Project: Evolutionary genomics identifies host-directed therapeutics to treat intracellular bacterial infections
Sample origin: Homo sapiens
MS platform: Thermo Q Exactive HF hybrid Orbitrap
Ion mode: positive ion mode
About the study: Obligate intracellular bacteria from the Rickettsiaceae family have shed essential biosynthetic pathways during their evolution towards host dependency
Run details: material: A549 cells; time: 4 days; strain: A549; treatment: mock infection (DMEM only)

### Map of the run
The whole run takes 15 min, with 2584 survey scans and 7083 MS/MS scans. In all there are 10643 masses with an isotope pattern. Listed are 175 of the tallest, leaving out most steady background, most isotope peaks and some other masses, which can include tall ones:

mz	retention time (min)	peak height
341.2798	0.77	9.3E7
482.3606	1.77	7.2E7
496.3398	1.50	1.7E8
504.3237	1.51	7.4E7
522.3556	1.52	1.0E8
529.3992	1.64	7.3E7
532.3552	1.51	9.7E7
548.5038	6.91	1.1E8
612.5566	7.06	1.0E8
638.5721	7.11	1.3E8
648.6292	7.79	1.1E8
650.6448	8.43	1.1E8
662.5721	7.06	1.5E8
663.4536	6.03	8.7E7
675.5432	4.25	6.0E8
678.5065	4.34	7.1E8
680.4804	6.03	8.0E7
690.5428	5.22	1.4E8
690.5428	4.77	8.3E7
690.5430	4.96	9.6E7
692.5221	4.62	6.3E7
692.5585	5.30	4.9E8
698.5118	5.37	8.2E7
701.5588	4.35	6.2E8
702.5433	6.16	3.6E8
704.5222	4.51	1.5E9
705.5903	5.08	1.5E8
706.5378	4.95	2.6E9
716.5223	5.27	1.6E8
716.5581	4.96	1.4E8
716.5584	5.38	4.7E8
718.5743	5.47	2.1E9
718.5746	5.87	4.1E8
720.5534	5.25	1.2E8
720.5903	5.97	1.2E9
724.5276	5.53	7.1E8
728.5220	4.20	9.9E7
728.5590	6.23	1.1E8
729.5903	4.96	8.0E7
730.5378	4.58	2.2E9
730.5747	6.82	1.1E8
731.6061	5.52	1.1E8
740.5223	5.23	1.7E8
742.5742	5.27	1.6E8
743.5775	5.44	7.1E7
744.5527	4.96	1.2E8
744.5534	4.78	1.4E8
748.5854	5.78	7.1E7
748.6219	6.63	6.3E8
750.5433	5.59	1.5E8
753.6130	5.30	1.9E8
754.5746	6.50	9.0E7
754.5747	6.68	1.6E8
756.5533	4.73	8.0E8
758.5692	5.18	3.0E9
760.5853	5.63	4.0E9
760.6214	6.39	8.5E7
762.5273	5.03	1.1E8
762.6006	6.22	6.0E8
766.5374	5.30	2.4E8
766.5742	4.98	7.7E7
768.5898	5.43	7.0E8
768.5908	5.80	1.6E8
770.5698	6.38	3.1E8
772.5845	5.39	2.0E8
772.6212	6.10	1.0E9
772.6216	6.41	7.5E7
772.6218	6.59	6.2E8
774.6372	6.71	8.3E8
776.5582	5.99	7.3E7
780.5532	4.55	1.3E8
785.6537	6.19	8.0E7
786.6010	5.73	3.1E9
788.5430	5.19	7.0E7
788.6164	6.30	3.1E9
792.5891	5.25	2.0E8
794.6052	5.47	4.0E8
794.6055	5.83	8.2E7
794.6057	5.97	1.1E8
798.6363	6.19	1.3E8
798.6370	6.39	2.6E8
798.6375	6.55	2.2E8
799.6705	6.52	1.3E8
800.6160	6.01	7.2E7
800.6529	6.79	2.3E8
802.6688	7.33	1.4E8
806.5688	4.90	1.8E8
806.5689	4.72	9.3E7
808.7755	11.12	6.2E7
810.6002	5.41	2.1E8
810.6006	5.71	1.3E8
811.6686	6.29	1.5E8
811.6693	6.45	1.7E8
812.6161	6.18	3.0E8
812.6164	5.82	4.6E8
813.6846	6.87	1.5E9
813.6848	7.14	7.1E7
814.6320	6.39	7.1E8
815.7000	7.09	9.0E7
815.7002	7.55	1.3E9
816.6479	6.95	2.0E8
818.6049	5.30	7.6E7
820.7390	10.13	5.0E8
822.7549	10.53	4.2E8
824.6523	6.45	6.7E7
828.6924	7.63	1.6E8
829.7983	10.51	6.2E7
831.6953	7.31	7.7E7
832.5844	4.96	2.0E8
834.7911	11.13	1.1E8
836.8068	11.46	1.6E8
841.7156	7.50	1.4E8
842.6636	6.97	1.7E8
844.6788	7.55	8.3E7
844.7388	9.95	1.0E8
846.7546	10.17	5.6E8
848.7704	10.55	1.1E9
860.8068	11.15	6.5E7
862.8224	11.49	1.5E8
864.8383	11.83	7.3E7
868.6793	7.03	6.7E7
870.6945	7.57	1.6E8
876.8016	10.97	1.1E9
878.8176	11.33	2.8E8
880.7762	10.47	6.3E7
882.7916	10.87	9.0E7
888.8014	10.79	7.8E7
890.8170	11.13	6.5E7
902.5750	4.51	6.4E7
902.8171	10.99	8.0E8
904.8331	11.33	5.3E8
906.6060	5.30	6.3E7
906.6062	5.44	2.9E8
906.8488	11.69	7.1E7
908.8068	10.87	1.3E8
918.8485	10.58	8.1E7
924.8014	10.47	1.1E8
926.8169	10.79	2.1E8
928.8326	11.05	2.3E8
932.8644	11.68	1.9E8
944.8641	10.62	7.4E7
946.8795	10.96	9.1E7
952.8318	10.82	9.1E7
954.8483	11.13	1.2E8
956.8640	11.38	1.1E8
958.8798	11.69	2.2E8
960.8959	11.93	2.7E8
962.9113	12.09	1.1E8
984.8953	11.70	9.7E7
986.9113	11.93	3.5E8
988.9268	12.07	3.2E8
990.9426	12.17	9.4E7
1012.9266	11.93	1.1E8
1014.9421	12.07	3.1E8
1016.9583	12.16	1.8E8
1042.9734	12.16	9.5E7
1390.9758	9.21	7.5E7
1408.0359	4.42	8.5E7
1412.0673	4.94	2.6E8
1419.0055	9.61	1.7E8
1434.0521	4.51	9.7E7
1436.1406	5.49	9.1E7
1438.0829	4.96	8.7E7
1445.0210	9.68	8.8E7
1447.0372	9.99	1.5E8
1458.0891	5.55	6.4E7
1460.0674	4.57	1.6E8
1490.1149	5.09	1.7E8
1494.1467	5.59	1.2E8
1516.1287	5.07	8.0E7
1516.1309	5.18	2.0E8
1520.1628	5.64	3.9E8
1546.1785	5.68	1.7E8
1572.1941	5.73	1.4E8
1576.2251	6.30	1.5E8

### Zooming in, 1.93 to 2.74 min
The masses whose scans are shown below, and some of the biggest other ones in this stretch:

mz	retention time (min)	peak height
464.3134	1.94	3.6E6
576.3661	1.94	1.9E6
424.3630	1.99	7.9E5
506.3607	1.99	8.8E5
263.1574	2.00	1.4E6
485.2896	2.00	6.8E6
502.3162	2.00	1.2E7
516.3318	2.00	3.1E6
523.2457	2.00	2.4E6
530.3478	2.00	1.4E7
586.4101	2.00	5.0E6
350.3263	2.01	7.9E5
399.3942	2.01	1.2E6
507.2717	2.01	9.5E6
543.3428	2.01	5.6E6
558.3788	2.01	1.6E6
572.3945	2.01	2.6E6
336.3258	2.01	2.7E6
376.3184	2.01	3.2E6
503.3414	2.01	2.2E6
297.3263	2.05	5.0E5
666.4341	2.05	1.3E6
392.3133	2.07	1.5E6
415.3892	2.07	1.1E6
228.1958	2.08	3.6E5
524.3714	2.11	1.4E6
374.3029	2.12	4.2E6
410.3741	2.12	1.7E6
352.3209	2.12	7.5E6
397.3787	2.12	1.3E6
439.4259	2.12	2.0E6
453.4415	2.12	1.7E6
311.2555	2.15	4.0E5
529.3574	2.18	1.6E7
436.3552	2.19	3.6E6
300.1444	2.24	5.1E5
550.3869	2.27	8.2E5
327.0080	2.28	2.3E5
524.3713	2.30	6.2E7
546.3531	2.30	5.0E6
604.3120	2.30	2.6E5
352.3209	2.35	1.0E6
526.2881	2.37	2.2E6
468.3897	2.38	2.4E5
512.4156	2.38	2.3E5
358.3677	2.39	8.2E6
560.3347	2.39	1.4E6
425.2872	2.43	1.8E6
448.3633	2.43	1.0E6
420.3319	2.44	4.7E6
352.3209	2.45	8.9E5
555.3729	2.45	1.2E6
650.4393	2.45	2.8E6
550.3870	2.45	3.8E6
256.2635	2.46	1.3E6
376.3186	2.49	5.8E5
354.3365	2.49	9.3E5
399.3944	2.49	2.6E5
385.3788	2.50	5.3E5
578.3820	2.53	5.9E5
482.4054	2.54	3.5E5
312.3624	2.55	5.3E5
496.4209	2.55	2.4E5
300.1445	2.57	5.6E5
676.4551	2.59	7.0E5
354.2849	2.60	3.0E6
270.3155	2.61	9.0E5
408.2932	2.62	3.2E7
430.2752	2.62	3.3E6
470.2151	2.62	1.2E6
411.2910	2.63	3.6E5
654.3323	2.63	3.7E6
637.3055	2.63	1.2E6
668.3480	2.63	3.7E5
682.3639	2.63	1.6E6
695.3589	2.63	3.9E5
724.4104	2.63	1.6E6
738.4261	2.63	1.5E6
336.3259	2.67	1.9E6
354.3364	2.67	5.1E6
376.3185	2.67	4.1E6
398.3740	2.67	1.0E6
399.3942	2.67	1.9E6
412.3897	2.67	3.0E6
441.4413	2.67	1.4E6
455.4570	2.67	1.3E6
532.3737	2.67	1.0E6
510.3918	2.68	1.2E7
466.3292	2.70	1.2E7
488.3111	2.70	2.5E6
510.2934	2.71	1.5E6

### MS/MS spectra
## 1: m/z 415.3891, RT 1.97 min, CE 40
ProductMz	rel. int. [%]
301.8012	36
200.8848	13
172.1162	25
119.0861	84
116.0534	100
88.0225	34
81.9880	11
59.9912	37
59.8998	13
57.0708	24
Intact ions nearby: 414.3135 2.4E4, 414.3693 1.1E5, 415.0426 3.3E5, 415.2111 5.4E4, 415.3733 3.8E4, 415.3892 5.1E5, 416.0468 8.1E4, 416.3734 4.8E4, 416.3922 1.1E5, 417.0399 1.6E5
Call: Tentative composition C24H51N2O3+. This ion alone may not settle the call. Some main peaks are unassigned, so the spectrum may be mixed.

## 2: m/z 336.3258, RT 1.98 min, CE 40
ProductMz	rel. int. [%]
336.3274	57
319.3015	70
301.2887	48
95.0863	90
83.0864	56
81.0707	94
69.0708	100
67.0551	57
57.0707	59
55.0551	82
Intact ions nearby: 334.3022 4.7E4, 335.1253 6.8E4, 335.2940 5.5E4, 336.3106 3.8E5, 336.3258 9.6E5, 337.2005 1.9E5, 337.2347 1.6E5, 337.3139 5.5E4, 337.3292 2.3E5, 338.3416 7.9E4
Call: Tentatively the lipid FA 22:2 amide (C22H41NO, [M+H]+). Estimated probability 0.90.
Peaks: 336.3274 precursor; 319.3015 C22H39O+ (NH3 lost); 95.0863 C7H11+; 83.0864 C6H11+; 81.0707 C6H9+; 69.0708 C5H9+; 67.0551 C5H7+; 57.0707 C4H9+; 55.0551 C4H7+

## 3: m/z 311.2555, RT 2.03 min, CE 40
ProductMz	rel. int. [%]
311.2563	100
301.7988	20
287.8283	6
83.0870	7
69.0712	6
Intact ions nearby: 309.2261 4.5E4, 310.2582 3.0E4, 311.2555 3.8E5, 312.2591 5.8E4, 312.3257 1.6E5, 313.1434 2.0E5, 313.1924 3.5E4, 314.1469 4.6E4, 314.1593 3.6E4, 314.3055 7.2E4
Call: Composition C17H36NaO3+; not identified further. This ion alone may not settle the call.

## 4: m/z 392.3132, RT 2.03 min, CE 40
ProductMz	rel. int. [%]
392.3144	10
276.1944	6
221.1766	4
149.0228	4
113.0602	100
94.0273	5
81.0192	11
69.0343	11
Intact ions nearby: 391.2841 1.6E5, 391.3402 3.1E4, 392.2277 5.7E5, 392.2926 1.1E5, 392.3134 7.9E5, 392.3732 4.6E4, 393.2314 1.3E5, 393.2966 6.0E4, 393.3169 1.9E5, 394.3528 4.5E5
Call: Fragments with one fitting formula: 113.0602 C6H9O2+, 69.0343 C4H5O+. Formula candidates: C22H43NNaO3+ 0.14. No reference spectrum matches.

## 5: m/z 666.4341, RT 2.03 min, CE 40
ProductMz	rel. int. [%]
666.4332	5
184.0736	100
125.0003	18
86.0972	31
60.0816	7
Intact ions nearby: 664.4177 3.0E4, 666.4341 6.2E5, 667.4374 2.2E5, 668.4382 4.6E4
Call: Tentatively the lipid PC 25:1;O2 (C33H64NO10P, [M+H]+). Estimated probability 0.70.
Peaks: 666.4332 precursor; 184.0736 C5H15NO4P+; 125.0003 C2H6O4P+; 86.0972 C5H12N+; 60.0816 C3H10N+

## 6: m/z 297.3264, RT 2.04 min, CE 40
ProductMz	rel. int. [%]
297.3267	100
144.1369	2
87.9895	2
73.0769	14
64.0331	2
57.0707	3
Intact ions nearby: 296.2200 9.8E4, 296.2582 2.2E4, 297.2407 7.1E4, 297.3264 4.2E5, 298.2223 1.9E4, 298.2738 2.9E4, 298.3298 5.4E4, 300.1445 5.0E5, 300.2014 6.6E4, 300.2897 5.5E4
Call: Tentative composition C19H41N2+. Estimated probability 0.81.
Peaks: 297.3267 precursor; 73.0769 C3H9N2+; 57.0707 C4H9+

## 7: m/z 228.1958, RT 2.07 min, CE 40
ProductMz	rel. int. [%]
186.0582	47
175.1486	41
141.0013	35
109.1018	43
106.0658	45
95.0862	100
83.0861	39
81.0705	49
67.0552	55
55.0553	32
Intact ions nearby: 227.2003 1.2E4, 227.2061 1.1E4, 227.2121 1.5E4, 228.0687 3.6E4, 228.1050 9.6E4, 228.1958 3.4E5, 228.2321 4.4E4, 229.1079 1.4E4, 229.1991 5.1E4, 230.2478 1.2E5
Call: Ion C13H26NO2+, likely [M+H]+ of C13H25NO2; structure open. Estimated probability 0.71.
Peaks: 175.1486 C13H19+ (2 H2O + NH3 lost); 109.1018 C8H13+; 106.0658 C7H8N+; 95.0862 C7H11+; 83.0861 C6H11+; 81.0705 C6H9+; 67.0552 C5H7+; 55.0553 C4H7+

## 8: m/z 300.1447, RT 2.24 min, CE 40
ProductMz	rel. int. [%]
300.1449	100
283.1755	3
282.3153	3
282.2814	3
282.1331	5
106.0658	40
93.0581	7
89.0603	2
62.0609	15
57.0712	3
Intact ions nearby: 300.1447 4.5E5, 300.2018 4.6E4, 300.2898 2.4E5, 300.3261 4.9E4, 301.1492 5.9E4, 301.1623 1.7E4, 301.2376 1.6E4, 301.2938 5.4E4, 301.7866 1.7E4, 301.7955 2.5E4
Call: Formula candidates: C14H22NO6+ 0.88. If right, neutral C14H21NO6, [M+H]+. Assuming C14H22NO6+: peaks explained: 106.0658 C7H8N+, 89.0603 C4H9O2+, 62.0609 C2H8NO+, 57.0712 C4H9+. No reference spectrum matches.

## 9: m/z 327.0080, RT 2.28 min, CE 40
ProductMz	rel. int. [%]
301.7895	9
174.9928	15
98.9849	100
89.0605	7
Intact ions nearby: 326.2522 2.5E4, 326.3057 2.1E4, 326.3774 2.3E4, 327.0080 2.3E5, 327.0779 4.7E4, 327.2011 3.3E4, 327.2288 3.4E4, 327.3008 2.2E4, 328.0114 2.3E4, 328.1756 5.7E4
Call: Composition C9H19Cl3O4P+; not identified further.

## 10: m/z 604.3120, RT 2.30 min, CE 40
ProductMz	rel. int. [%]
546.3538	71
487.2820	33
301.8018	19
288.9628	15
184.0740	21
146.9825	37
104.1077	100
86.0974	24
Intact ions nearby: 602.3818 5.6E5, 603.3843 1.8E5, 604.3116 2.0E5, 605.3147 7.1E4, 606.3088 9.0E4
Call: Fragments with one fitting formula: 104.1077 C5H14NO+, 86.0974 C5H12N+. Often a marker: 104.1077 (choline); isomers are possible. No formula scored well. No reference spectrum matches.

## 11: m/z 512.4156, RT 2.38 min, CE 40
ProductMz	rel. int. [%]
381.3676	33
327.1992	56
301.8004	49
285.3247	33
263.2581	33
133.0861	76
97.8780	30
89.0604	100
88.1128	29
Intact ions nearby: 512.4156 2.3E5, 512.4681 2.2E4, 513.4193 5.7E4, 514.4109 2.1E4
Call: Tentative composition C26H58NO8+.

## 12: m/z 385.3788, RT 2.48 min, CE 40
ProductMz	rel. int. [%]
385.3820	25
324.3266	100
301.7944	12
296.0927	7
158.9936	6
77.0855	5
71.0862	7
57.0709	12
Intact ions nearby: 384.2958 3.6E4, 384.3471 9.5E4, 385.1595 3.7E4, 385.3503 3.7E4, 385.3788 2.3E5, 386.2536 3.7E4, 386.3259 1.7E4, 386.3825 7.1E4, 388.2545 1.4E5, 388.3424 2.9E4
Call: Ion C23H49N2O2+, likely [M+H]+ of C23H48N2O2; structure open.

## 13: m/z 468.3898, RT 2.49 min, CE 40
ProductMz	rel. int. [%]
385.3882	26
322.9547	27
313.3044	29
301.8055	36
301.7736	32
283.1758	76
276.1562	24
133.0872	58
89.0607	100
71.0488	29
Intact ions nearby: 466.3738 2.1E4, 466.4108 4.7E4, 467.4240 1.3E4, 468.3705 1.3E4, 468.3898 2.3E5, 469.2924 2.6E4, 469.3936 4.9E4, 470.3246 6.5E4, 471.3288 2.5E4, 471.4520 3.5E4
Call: Tentative composition C24H54NO7+.

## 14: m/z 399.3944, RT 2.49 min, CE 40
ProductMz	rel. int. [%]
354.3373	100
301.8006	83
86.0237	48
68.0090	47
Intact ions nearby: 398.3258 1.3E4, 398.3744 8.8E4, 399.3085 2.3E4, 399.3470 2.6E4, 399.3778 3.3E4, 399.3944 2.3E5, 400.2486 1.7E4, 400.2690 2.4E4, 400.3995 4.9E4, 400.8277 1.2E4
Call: Tentative composition C24H51N2O2+.

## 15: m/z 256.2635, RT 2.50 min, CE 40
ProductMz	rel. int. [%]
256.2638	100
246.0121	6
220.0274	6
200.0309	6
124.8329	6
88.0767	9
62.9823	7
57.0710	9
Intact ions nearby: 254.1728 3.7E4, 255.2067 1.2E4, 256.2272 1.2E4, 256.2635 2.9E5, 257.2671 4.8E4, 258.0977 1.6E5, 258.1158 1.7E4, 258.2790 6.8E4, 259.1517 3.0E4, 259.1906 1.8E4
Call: Composition C16H34NO+; not identified further. Possibly formed in the source.

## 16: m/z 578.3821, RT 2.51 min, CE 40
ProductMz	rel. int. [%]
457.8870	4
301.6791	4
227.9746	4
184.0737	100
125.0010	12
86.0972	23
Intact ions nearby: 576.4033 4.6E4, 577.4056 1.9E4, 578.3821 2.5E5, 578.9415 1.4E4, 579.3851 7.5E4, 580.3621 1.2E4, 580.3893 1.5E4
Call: Ion C29H57NO8P+, likely [M+H]+ of C29H56NO8P; structure open. Estimated probability 0.81. Class: Glycerophospholipids.
Peaks: 184.0737 C5H15NO4P+; 125.0010 C2H6O4P+; 86.0972 C5H12N+

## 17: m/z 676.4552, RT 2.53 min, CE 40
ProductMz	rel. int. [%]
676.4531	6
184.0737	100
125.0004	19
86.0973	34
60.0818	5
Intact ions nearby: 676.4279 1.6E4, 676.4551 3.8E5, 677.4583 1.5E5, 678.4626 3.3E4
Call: Tentative composition C35H67NO9P+.
Peaks: 676.4531 precursor; 184.0737 C5H15NO4P+; 125.0004 C2H6O4P+; 86.0973 C5H12N+; 60.0818 C3H10N+

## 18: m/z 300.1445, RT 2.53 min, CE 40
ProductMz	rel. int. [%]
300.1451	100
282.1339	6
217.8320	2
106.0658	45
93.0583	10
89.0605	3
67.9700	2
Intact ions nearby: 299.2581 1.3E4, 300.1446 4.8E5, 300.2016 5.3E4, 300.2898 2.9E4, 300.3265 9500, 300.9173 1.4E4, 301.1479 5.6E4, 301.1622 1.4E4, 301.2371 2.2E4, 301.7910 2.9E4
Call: Formula candidates: C14H22NO6+ 0.90. If right, neutral C14H21NO6, [M+H]+. Assuming C14H22NO6+: assigned product ions: 106.0658 C7H8N+, 89.0605 C4H9O2+. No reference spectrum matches.

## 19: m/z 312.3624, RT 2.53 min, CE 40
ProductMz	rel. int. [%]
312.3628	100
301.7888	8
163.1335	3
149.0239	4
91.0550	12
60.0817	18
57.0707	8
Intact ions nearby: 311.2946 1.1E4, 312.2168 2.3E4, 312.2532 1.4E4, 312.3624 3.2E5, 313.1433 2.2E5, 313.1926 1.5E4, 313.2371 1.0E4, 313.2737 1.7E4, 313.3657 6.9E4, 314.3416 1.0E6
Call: [M]+ of C21H46N; a weak lead is trimethyl(octadecyl)azanium, CCCCCCCCCCCCCCCCCC[N+](C)(C)C or something close to it.

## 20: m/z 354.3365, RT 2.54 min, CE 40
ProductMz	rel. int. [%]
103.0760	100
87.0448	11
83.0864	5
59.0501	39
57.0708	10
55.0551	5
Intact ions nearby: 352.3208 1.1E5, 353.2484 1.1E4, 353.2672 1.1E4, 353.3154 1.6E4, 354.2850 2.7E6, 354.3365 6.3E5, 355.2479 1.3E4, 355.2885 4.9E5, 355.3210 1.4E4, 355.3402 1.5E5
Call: Tentative composition C22H44NO2+. Estimated probability 0.50. The spectrum may be mixed.
Peaks: 103.0760 C5H11O2+; 87.0448 C4H7O2+; 83.0864 C6H11+; 59.0501 C3H7O+; 57.0708 C4H9+; 55.0551 C4H7+

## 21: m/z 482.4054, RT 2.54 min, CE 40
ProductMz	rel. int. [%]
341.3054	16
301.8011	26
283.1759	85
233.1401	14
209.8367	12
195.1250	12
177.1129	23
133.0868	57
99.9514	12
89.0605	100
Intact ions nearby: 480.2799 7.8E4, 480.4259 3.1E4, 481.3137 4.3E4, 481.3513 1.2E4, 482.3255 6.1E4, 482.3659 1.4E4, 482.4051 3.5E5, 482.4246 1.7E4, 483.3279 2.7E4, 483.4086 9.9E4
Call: Ion C25H56NO7+, likely [M+NH4]+ of C25H52O7; structure open. Estimated probability 0.90. Class: Organooxygen compounds.
Structure candidates for C25H52O7 [M+NH4]+, most likely first: 28% CCCCCCCCCCCCCOCCOCCOCCOCCOCCOCCO; 6% CCCCCCCCCCCC(C)OCCOCCOCCOCCOCCOCCO (in silico); 66% something else
Peaks: 283.1759 C12H27O7+; 233.1401 C11H21O5+

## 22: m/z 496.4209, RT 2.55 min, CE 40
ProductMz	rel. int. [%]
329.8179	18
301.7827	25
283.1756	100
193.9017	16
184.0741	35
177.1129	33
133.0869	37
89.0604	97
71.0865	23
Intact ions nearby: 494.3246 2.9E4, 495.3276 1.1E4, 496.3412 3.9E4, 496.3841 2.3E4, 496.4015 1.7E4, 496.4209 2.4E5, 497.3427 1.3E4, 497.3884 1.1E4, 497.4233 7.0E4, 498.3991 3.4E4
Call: Fragments with one fitting formula: 133.0869 C6H13O3+, 89.0604 C4H9O2+, 71.0865 C5H11+. Often a marker: 133.0869 (polyethylene glycol unit), 89.0604 (polyethylene glycol unit); isomers are possible. No formula scored well. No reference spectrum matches.

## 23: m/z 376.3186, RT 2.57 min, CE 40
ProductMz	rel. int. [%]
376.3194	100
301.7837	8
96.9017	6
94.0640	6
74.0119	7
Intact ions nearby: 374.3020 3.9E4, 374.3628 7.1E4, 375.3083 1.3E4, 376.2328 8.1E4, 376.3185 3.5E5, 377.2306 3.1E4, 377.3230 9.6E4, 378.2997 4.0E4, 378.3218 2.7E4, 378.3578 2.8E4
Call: Composition C22H43NNaO2+; not identified further. This ion alone may not settle the call.

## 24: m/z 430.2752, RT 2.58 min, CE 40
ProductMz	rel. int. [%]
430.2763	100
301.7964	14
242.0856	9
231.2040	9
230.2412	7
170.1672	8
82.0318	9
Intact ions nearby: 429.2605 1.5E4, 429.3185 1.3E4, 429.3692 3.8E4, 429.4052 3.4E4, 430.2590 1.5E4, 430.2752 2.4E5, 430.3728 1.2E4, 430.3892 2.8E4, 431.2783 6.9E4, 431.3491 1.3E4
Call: Composition C24H41NNaO2S+; not identified further. This ion alone may not settle the call.

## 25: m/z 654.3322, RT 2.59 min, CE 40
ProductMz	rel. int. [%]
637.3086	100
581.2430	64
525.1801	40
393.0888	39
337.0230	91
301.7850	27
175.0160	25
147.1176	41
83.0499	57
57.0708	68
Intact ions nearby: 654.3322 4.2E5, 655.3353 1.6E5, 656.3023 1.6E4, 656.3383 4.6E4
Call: [M+NH4]+ of C33H50O8P2; best candidate, uncertain: CC(C)(C)c1ccc(OP2(=O)OCC3(CO2)COP(=O)(Oc2ccc(C(C)(C)C)cc2C(C)(C)C)OC3)c(C(C)(C)C)c1. Estimated probability 0.50.
Structure candidates for C33H50O8P2 [M+NH4]+, most likely first: 50% CC(C)(C)c1ccc(OP2(=O)OCC3(CO2)COP(=O)(Oc2ccc(C(C)(C)C)cc2C(C)(C)C)OC3)c(C(C)(C)C)c1; 50% something else
Peaks: 637.3086 C33H51O8P2+ (NH3 lost); 393.0888 C15H23O8P2+; 175.0160 C6H8O4P+; 147.1176 C11H15+; 83.0499 C5H7O+; 57.0708 C4H9+

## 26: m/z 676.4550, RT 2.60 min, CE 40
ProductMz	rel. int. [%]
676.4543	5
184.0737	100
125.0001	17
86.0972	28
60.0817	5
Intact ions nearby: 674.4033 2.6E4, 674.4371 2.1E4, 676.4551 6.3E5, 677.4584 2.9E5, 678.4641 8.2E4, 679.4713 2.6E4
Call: Tentative composition C35H67NO9P+.
Peaks: 676.4543 precursor; 184.0737 C5H15NO4P+; 125.0001 C2H6O4P+; 86.0972 C5H12N+; 60.0817 C3H10N+

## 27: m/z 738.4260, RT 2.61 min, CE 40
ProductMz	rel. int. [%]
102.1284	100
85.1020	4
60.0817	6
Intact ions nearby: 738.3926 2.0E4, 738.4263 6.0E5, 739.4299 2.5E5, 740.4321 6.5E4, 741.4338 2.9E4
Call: Fragments with one fitting formula: 102.1284 C6H16N+. Formula candidates: C35H64NO15+ 0.34. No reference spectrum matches.

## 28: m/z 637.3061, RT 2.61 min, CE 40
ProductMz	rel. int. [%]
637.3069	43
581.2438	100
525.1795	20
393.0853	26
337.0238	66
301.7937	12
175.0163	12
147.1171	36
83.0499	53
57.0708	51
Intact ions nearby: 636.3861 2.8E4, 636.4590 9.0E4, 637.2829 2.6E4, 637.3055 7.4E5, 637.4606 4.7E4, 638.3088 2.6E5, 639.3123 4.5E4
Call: Appears at about the same time as scan 25, and the two masses fit one molecule, C33H50O8P2, as [M+NH4]+ there and [M+H]+ here. The ion is then C33H51O8P2+.

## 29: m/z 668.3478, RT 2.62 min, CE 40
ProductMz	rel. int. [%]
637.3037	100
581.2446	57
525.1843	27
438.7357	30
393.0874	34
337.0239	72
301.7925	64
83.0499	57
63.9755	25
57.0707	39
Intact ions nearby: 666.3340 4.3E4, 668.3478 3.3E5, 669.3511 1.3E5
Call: Fragments with one fitting formula: 83.0499 C5H7O+, 57.0707 C4H9+. No formula scored well. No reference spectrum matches.

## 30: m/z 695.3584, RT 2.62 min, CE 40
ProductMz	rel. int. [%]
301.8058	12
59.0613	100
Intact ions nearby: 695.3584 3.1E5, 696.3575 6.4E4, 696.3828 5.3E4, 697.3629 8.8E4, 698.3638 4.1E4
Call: Tentative composition C35H57N2O8P2+. This ion alone may not settle the call. Estimated probability 0.65.
Peaks: 59.0613 C2H7N2+

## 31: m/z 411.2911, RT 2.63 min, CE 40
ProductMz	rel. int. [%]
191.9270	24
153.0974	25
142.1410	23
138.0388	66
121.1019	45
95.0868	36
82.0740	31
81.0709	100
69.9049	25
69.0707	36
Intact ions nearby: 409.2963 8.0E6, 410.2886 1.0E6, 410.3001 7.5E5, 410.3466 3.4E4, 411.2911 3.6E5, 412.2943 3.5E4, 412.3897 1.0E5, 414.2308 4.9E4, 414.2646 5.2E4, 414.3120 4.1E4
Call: Fragments with one fitting formula: 121.1019 C9H13+, 69.0707 C5H9+. No formula scored well. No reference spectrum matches.

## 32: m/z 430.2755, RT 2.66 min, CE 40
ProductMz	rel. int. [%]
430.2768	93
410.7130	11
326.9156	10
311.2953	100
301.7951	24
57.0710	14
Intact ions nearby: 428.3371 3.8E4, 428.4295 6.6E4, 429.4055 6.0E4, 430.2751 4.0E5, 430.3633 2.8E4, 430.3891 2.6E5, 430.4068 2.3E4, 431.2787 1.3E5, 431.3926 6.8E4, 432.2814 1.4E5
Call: Composition C24H41NNaO2S+; not identified further. This ion alone may not settle the call.

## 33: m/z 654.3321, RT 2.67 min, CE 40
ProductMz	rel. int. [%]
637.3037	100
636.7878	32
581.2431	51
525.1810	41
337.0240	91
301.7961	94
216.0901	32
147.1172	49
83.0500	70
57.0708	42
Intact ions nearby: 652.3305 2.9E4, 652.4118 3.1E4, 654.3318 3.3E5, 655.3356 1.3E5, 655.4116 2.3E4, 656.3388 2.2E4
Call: Tentative composition C33H54NO8P2+.

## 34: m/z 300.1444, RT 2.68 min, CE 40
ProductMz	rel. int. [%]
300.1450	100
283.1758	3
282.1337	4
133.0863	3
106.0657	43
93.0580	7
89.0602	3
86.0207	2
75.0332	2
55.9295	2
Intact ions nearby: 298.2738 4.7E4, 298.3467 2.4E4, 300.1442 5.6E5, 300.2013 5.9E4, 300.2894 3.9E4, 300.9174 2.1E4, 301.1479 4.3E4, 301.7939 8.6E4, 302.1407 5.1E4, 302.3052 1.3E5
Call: Formula candidates: C14H22NO6+ 0.88. If right, neutral C14H21NO6, [M+H]+. Assuming C14H22NO6+: fragments: 133.0863 C6H13O3+, 106.0657 C7H8N+, 89.0602 C4H9O2+. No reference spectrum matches.

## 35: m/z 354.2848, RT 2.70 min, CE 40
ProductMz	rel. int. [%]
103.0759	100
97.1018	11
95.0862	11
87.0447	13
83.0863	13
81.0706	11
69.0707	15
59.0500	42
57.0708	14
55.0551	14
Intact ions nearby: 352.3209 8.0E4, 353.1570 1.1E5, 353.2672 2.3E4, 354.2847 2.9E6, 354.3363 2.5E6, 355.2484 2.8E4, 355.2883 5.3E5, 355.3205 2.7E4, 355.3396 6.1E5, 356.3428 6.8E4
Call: Ion C17H40NO6+, likely [M+NH4]+ of C17H36O6; structure open. Estimated probability 0.90. Class: Organooxygen compounds.
Structure candidates for C17H36O6 [M+NH4]+, most likely first: 36% CCCCOCCOCCOCOCCOCCOCCCC; 64% something else
Peaks: 103.0759 C5H11O2+; 97.1018 C7H13+; 95.0862 C7H11+; 87.0447 C4H7O2+; 83.0863 C6H11+; 81.0706 C6H9+; 69.0707 C5H9+; 59.0500 C3H7O+; 57.0708 C4H9+; 55.0551 C4H7+

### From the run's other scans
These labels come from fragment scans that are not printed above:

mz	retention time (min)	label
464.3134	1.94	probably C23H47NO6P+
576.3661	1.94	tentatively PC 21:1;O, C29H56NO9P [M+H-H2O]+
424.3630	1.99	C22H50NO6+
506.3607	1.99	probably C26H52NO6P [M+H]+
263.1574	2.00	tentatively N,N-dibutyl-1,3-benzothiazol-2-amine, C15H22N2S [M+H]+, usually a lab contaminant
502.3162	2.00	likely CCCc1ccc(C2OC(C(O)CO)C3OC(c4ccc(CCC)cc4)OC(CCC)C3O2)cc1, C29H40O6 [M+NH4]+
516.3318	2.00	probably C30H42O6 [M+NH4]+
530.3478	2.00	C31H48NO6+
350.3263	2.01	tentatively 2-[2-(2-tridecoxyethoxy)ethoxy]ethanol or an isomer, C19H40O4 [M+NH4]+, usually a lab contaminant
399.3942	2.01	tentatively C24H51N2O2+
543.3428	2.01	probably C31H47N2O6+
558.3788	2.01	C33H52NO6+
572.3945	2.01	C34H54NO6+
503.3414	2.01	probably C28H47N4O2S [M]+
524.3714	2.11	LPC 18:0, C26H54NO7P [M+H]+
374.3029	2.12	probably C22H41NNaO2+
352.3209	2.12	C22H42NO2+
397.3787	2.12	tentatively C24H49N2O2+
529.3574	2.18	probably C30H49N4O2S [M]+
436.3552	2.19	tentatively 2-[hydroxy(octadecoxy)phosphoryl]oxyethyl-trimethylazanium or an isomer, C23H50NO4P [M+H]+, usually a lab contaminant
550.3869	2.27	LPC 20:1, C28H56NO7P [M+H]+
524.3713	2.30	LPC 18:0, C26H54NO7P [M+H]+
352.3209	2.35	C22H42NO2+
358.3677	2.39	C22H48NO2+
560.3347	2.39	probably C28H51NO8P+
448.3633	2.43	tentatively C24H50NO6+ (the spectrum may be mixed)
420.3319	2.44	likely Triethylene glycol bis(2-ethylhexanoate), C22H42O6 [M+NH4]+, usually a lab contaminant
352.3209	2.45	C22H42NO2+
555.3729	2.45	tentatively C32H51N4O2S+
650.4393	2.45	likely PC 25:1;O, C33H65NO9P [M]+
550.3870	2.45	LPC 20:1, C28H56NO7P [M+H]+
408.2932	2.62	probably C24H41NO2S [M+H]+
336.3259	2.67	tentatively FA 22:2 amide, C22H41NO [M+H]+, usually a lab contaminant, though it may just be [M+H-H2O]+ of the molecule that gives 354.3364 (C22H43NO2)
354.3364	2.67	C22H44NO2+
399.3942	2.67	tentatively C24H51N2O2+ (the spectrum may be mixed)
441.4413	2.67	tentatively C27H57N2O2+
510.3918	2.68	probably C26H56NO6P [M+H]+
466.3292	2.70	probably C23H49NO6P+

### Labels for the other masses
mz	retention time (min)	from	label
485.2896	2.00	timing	probably [M+H]+ of the molecule that gives 502.3162 (C29H40O6)
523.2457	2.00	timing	probably [M+K]+ of the molecule that gives 502.3162 (C29H40O6)
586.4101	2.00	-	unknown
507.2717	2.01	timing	probably [M+Na]+ of the molecule that gives 502.3162 (C29H40O6)
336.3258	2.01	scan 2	tentatively FA 22:2 amide, C22H41NO [M+H]+, usually a lab contaminant
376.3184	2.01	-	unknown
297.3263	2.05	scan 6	tentatively C19H41N2+
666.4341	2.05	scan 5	tentatively PC 25:1;O2, C33H64NO10P [M+H]+
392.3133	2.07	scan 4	unknown
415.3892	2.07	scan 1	tentatively C24H51N2O3+ (the spectrum may be mixed)
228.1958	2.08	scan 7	probably C13H25NO2 [M+H]+
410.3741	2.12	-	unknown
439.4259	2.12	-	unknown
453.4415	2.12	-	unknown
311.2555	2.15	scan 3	probably C17H36NaO3+
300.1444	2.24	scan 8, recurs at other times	unknown (perhaps background, or a peak's tail)
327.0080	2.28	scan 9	probably C9H19Cl3O4P+
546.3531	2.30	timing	probably [M+Na]+ of the molecule that gives 524.3713 (LPC 18:0)
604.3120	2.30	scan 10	unknown
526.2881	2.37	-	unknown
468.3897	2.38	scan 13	tentatively C24H54NO7+
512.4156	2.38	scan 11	tentatively C26H58NO8+
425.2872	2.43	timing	probably [M+Na]+ of the molecule that gives 420.3319 (likely Triethylene glycol bis(2-ethylhexanoate)), usually a lab contaminant
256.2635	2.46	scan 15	probably C16H34NO+
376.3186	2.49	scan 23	probably C22H43NNaO2+
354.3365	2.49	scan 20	tentatively C22H44NO2+ (the spectrum may be mixed)
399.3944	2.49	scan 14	tentatively C24H51N2O2+
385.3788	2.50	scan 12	probably C23H48N2O2 [M+H]+
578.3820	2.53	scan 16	probably C29H56NO8P [M+H]+
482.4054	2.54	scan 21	probably C25H52O7 [M+NH4]+
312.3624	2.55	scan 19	tentatively trimethyl(octadecyl)azanium or an isomer, C21H46N [M]+, usually a lab contaminant
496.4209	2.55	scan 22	unknown
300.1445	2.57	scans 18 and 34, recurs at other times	unknown (perhaps background, or a peak's tail)
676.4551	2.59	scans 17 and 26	tentatively C35H67NO9P+
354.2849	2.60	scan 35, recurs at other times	probably C17H36O6 [M+NH4]+ (perhaps background, or a peak's tail)
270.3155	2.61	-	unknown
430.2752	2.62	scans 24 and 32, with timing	probably [M+Na]+ of the molecule that gives 408.2932 (C24H41NO2S)
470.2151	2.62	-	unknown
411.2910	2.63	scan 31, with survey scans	probably an isotope peak of 408.2932
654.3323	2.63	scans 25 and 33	tentatively CC(C)(C)c1ccc(OP2(=O)OCC3(CO2)COP(=O)(Oc2ccc(C(C)(C)C)cc2C(C)(C)C)OC3)c(C(C)(C)C)c1, C33H50O8P2 [M+NH4]+, usually a lab contaminant
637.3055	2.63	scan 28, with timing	probably [M+H]+ of the molecule that gives 654.3323 (C33H50O8P2), usually a lab contaminant
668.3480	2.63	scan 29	unknown
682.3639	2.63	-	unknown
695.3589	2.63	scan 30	tentatively C35H57N2O8P2+
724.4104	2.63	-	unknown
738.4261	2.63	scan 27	unknown
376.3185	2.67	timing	probably [M+Na]+ of the molecule that gives 354.3364 (C22H43NO2)
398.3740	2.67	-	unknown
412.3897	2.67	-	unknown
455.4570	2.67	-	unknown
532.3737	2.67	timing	probably [M+Na]+ of the molecule that gives 510.3918 (C26H56NO6P)
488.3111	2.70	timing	probably [M+Na]+ of the molecule that gives 466.3292 (C23H48NO6P)
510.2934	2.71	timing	probably [M+2Na-H]+ of the molecule that gives 466.3292 (C23H48NO6P)

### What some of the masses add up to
- At 2.00 min, 4 masses probably come from one molecule, likely CCCc1ccc(C2OC(C(O)CO)C3OC(c4ccc(CCC)cc4)OC(CCC)C3O2)cc1 (C29H40O6): 502.3162 [M+NH4]+, 485.2896 [M+H]+, 507.2717 [M+Na]+ and 523.2457 [M+K]+.
- At 2.30 min, 2 masses probably come from one molecule, LPC 18:0 (C26H54NO7P): 524.3713 [M+H]+ and 546.3531 [M+Na]+.
- At 2.44 min, 2 masses probably come from one molecule, likely Triethylene glycol bis(2-ethylhexanoate) (C22H42O6), usually a lab contaminant: 420.3319 [M+NH4]+ and 425.2872 [M+Na]+.
- At 2.62 min, 2 masses probably come from one molecule, C24H41NO2S: 408.2932 [M+H]+ and 430.2752 [M+Na]+.
- At 2.63 min, 2 masses probably come from one molecule, tentatively CC(C)(C)c1ccc(OP2(=O)OCC3(CO2)COP(=O)(Oc2ccc(C(C)(C)C)cc2C(C)(C)C)OC3)c(C(C)(C)C)c1 (C33H50O8P2), usually a lab contaminant: 654.3323 [M+NH4]+ and 637.3055 [M+H]+.
- At 2.67 min, 2 masses probably come from one molecule, C22H43NO2: 354.3364 [M+H]+ and 376.3185 [M+Na]+.
- At 2.68 min, 2 masses probably come from one molecule, C26H56NO6P: 510.3918 [M+H]+ and 532.3737 [M+Na]+.
- At 2.70 min, 3 masses probably come from one molecule, C23H48NO6P: 466.3292 [M+H]+, 488.3111 [M+Na]+ and 510.2934 [M+2Na-H]+.